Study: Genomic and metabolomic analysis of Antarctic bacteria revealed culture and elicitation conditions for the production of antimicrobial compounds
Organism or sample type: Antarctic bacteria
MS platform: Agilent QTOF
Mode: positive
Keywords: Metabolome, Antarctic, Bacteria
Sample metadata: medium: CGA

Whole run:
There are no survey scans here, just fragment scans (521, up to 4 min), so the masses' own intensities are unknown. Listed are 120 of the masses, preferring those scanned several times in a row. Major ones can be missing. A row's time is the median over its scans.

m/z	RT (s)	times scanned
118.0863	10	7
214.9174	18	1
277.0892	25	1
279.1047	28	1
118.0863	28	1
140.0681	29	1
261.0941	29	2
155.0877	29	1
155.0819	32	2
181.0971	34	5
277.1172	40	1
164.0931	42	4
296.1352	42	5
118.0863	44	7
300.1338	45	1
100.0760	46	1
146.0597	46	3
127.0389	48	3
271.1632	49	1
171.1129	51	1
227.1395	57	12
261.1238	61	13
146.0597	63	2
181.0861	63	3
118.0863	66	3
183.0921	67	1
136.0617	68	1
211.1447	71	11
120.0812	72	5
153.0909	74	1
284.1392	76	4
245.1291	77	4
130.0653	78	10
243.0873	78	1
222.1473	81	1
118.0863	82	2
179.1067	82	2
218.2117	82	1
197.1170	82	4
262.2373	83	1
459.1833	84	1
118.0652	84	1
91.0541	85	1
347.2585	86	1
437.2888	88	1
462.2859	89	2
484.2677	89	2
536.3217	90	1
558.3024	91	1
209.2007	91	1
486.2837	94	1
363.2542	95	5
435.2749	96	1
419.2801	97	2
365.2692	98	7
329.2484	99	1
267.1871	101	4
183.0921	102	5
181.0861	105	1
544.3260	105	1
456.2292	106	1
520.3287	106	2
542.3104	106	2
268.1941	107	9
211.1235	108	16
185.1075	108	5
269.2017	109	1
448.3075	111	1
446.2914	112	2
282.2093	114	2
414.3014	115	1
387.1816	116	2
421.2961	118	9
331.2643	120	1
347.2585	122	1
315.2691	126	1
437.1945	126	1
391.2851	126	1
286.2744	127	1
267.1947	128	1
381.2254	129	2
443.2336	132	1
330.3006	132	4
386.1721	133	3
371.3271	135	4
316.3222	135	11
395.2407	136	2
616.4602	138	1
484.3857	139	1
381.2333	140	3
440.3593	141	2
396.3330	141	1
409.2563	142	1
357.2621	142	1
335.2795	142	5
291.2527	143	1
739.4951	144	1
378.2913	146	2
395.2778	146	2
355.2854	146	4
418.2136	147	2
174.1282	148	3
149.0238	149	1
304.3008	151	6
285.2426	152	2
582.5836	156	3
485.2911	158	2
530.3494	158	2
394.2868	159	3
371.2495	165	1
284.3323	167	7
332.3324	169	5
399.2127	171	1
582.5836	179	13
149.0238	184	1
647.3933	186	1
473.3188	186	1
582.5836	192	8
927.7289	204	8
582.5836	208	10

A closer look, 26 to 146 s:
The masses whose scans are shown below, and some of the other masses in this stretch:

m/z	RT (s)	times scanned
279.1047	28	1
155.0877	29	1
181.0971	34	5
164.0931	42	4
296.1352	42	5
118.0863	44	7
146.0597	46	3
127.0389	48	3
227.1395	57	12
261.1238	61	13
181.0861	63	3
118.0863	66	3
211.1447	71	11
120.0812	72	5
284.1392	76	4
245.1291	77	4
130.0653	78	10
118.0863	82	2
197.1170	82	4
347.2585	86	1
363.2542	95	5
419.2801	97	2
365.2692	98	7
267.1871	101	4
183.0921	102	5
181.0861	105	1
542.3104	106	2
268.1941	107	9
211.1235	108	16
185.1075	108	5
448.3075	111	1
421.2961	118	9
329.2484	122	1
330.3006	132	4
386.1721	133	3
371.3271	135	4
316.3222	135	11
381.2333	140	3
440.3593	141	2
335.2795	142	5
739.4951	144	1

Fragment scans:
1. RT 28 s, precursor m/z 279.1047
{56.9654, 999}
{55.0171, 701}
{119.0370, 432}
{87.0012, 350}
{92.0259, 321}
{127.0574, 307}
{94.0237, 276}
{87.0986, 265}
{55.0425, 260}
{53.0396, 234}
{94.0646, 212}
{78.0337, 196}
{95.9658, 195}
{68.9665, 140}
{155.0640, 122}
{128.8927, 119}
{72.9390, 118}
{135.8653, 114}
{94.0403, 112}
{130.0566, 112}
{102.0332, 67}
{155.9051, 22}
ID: By mass alone: 78.0337 C5H4N+, 55.0171 C3H3O+, 53.0396 C4H5+.

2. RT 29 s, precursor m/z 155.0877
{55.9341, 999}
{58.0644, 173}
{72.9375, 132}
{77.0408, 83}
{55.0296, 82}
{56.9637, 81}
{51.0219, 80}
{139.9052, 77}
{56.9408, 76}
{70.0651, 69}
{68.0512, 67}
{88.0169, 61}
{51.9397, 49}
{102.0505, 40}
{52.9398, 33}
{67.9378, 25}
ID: By mass alone: 58.0644 C3H8N+.

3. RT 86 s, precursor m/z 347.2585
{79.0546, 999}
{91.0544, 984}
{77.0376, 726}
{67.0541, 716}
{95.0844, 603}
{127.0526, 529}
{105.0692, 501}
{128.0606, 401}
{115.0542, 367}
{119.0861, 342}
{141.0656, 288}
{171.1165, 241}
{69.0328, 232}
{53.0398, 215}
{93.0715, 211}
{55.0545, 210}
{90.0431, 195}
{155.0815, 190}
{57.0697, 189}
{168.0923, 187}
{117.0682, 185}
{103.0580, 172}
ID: Ion formula probably C22H35O3+. Estimated probability 0.68.
Assigned peaks: 53.0398 C4H5+ | 55.0545 C4H7+ | 57.0697 C4H9+ | 67.0541 C5H7+ | 69.0328 C4H5O+ | 77.0376 C6H5+ | 79.0546 C6H7+ | 91.0544 C7H7+ | 95.0844 C7H11+ | 105.0692 C8H9+ | 115.0542 C9H7+ | 117.0682 C9H9+ | 119.0861 C9H11+ | 127.0526 C10H7+ | 171.1165 C13H15+ loss of C9H20O3

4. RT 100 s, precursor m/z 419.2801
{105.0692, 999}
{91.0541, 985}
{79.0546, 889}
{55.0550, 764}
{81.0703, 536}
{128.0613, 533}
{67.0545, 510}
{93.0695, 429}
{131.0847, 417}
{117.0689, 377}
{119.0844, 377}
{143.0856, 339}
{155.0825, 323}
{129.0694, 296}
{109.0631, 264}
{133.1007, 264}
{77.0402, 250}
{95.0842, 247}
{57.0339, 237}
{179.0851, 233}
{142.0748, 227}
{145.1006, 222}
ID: C25H39O5+; most likely C25H38O5 as [M+H]+. No structure assigned. Estimated probability 1.00.
Candidates for C25H38O5 [M+H]+, with the chance of each: Simvastatin, CCC(C)(C)C(=O)OC1CC(C)C=C2C=CC(C)C(CCC3CC(O)CC(=O)O3)C21: 0.46 | other: 0.54
Assigned peaks: 55.0550 C4H7+ | 57.0339 C3H5O+ | 67.0545 C5H7+ | 79.0546 C6H7+ | 81.0703 C6H9+ | 91.0541 C7H7+ | 93.0695 C7H9+ | 95.0842 C7H11+ | 105.0692 C8H9+ | 109.0631 C7H9O+ | 117.0689 C9H9+ | 119.0844 C9H11+ | 129.0694 C10H9+ | 131.0847 C10H11+ | 133.1007 C10H13+ | 143.0856 C11H11+ | 145.1006 C11H13+ | 179.0851 C14H11+

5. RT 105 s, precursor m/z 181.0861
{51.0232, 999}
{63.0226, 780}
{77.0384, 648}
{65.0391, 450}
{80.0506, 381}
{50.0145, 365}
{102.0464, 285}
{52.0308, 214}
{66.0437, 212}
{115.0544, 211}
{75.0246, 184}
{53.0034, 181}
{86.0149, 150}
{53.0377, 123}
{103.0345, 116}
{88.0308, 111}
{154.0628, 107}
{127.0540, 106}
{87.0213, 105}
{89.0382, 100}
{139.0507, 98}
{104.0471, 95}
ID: C10H13O3+; most likely C10H12O3 as [M+H]+. No structure assigned. Estimated probability 0.97.
Candidates for C10H12O3 [M+H]+, with the chance of each: Anisyl acetate, COc1ccc(COC(C)=O)cc1: 0.14 | other: 0.86
Assigned peaks: 51.0232 C4H3+ loss of C6H10O3 | 53.0034 C3HO+ loss of C7H12O2 | 53.0377 C4H5+ loss of C6H8O3 | 63.0226 C5H3+ loss of C5H10O3 | 65.0391 C5H5+ loss of C5H8O3 | 77.0384 C6H5+ loss of C4H8O3 | 89.0382 C7H5+ loss of C3H8O3 | 115.0544 C9H7+ | 127.0540 C10H7+ loss of 3 H2O

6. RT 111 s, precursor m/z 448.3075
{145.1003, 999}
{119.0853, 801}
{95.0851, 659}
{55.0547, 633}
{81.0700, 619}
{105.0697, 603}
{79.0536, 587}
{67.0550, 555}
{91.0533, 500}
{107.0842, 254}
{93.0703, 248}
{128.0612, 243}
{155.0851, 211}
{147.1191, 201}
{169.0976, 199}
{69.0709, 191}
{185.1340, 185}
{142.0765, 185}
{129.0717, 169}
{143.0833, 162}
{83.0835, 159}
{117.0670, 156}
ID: Ion formula C26H42NO5+; adduct and structure open. Estimated probability 1.00.
Assigned peaks: 55.0547 C4H7+ | 67.0550 C5H7+ | 69.0709 C5H9+ | 79.0536 C6H7+ | 81.0700 C6H9+ | 91.0533 C7H7+ | 93.0703 C7H9+ | 95.0851 C7H11+ | 105.0697 C8H9+ | 107.0842 C8H11+ | 119.0853 C9H11+ | 145.1003 C11H13+ | 155.0851 C12H11+

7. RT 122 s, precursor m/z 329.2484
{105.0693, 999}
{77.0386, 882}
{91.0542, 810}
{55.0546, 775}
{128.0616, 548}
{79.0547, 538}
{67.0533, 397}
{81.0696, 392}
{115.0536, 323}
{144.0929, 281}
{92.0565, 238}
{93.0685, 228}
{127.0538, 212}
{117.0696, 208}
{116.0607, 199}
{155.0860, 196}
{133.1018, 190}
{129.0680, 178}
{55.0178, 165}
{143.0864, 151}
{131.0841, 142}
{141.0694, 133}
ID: Ion formula C22H33O2+; adduct and structure open. Estimated probability 1.00.
Assigned peaks: 55.0178 C3H3O+ | 55.0546 C4H7+ | 67.0533 C5H7+ | 77.0386 C6H5+ | 79.0547 C6H7+ | 81.0696 C6H9+ | 91.0542 C7H7+ | 93.0685 C7H9+ | 105.0693 C8H9+ | 115.0536 C9H7+ | 117.0696 C9H9+ | 127.0538 C10H7+ | 129.0680 C10H9+ | 131.0841 C10H11+ loss of C12H22O2 | 133.1018 C10H13+ loss of C12H20O2 | 141.0694 C11H9+ loss of C11H24O2 | 143.0864 C11H11+ loss of C11H22O2 | 155.0860 C12H11+ loss of C10H22O2

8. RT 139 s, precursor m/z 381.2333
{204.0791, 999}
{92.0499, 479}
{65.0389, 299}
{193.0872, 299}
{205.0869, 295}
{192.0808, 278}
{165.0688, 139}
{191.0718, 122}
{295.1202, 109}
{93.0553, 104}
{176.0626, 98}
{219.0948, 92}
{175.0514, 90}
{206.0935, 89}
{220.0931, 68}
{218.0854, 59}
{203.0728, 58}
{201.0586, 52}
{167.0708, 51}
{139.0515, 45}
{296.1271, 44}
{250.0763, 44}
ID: By mass alone: 92.0499 C6H6N+, 65.0389 C5H5+.

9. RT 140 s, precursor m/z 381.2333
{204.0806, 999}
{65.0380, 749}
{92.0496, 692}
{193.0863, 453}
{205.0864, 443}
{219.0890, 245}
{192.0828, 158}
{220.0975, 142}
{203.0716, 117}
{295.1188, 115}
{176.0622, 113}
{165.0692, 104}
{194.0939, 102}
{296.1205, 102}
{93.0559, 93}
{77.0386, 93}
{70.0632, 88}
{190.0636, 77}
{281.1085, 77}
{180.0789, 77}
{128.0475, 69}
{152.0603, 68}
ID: Ranked ion formulas (unconfirmed): C27H29N2+ 0.09. By mass alone: 92.0496 C6H6N+, 77.0386 C6H5+, 70.0632 C4H8N+.

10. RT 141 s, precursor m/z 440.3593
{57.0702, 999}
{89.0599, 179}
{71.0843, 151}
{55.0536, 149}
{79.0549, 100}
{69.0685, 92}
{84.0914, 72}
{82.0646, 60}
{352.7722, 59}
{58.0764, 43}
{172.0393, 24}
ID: C22H50NO7+; most likely C22H46O7 as [M+NH4]+. No structure assigned. Estimated probability 0.83. Likely class: Organooxygen compounds.
Candidates for C22H46O7 [M+NH4]+, with the chance of each: CCCCCCCCCCOCCOCCOCCOCCOCCOCCO: 0.50 | other: 0.50
Assigned peaks: 55.0536 C4H7+ | 57.0702 C4H9+ | 69.0685 C5H9+ | 71.0843 C5H11+ | 79.0549 C6H7+ | 89.0599 C4H9O2+

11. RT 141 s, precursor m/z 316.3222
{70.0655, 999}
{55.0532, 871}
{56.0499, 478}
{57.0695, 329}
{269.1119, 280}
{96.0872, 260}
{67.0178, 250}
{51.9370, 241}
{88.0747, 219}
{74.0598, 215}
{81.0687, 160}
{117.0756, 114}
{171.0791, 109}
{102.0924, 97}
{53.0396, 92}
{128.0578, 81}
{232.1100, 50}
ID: Ion formula probably C19H42NO2+. This scan alone may not settle the call. Estimated probability 0.84.
Assigned peaks: 53.0396 C4H5+ | 55.0532 C4H7+ | 57.0695 C4H9+ | 81.0687 C6H9+

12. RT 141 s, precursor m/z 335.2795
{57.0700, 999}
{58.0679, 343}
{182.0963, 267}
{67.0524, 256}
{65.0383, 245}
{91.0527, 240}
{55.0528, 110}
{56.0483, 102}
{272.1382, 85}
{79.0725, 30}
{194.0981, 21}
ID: C18H39O5+; most likely C18H38O5 as [M+H]+. No structure assigned. This scan alone may not settle the call. Estimated probability 0.76.
Candidates for C18H38O5 [M+H]+, with the chance of each: 2-[2-[2-(2-decoxyethoxy)ethoxy]ethoxy]ethanol, CCCCCCCCCCOCCOCCOCCOCCO: 0.31 | 2-[2-(2-dodecylperoxyethoxy)ethoxy]ethanol, CCCCCCCCCCCCOOCCOCCOCCO: 0.03 | other: 0.66
Assigned peaks: 55.0528 C4H7+ | 57.0700 C4H9+ | 65.0383 C5H5+ | 67.0524 C5H7+ | 91.0527 C7H7+

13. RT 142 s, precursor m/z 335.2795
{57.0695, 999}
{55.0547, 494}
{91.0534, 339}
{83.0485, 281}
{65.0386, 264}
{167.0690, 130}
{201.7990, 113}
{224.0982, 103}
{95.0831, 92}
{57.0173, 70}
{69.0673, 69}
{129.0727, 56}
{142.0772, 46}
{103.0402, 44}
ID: C18H39O5+; most likely C18H38O5 as [M+H]+. No structure assigned. Estimated probability 0.92. Likely class: Organooxygen compounds. This scan alone may not settle the call.
Candidates for C18H38O5 [M+H]+, with the chance of each: 2-[2-[2-(2-decoxyethoxy)ethoxy]ethoxy]ethanol, CCCCCCCCCCOCCOCCOCCOCCO: 0.42 | 2-[2-[2-[2-(3-methylnonoxy)ethoxy]ethoxy]ethoxy]ethanol, CCCCCCC(C)CCOCCOCCOCCOCCO: 0.05 | other: 0.53
Assigned peaks: 55.0547 C4H7+ | 57.0695 C4H9+ | 65.0386 C5H5+ | 83.0485 C5H7O+ | 91.0534 C7H7+ | 103.0402 C4H7O3+

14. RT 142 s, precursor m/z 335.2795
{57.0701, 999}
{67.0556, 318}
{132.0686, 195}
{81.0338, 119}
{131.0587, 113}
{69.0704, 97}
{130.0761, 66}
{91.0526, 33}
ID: C18H39O5+; most likely C18H38O5 as [M+H]+. No structure assigned. This scan alone may not settle the call. Estimated probability 0.91.
Candidates for C18H38O5 [M+H]+, with the chance of each: 2-[2-[2-(2-decoxyethoxy)ethoxy]ethoxy]ethanol, CCCCCCCCCCOCCOCCOCCOCCO: 0.42 | 2-[2-[2-[2-(3-methylnonoxy)ethoxy]ethoxy]ethoxy]ethanol, CCCCCCC(C)CCOCCOCCOCCOCCO: 0.05 | other: 0.53
Assigned peaks: 57.0701 C4H9+ | 67.0556 C5H7+ | 69.0704 C5H9+ | 81.0338 C5H5O+

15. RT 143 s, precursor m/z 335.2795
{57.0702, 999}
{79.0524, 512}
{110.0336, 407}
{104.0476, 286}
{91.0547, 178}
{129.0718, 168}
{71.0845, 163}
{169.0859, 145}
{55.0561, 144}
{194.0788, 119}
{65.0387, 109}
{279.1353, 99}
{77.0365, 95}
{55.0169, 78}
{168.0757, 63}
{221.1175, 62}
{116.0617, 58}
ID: C18H39O5+; most likely C18H38O5 as [M+H]+. No structure assigned. This scan alone may not settle the call. Estimated probability 0.92.
Candidates for C18H38O5 [M+H]+, with the chance of each: 2-[2-[2-(2-decoxyethoxy)ethoxy]ethoxy]ethanol, CCCCCCCCCCOCCOCCOCCOCCO: 0.42 | 2-[2-[2-[2-(3-methylnonoxy)ethoxy]ethoxy]ethoxy]ethanol, CCCCCCC(C)CCOCCOCCOCCOCCO: 0.05 | other: 0.53
Assigned peaks: 55.0169 C3H3O+ | 57.0702 C4H9+ | 65.0387 C5H5+ | 71.0845 C5H11+ | 79.0524 C6H7+ | 91.0547 C7H7+

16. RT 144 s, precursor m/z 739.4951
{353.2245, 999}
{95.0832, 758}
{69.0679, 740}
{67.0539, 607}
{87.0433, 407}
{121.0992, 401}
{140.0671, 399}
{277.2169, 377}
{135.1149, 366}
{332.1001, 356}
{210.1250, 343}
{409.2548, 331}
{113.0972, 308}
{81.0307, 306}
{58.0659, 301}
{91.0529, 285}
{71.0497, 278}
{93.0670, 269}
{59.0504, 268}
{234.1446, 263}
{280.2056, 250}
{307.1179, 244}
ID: By mass alone: 113.0972 C7H13O+, 87.0433 C4H7O2+, 59.0504 C3H7O+, 58.0659 C3H8N+.

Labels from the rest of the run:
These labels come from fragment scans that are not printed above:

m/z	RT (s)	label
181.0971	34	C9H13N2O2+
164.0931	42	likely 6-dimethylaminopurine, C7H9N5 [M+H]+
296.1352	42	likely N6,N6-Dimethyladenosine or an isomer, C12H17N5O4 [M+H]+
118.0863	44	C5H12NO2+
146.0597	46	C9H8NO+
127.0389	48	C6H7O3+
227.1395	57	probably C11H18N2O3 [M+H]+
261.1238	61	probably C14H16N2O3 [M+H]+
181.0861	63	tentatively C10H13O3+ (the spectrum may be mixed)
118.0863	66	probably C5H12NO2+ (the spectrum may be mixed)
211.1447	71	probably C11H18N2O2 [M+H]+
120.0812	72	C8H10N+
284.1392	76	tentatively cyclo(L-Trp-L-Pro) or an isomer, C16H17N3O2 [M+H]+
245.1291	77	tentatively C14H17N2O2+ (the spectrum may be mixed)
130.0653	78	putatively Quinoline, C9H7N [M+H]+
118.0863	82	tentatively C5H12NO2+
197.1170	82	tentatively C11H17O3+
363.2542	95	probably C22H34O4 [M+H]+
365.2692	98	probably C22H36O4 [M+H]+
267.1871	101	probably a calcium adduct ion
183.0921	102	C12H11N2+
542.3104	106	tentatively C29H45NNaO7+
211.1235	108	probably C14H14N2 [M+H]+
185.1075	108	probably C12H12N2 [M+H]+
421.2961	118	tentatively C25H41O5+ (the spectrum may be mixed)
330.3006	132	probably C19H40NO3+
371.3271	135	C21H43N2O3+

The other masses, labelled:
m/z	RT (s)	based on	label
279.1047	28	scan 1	unknown
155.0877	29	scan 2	unknown
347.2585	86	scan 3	tentatively C22H35O3+
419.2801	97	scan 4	probably C25H38O5 [M+H]+
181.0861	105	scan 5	probably C10H12O3 [M+H]+
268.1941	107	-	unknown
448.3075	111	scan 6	C26H42NO5+
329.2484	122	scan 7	C22H33O2+
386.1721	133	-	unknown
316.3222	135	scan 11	tentatively C19H42NO2+
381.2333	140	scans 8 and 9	unknown
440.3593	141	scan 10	probably C22H46O7 [M+NH4]+
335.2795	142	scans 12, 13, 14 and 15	probably C18H38O5 [M+H]+
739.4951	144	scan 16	unknown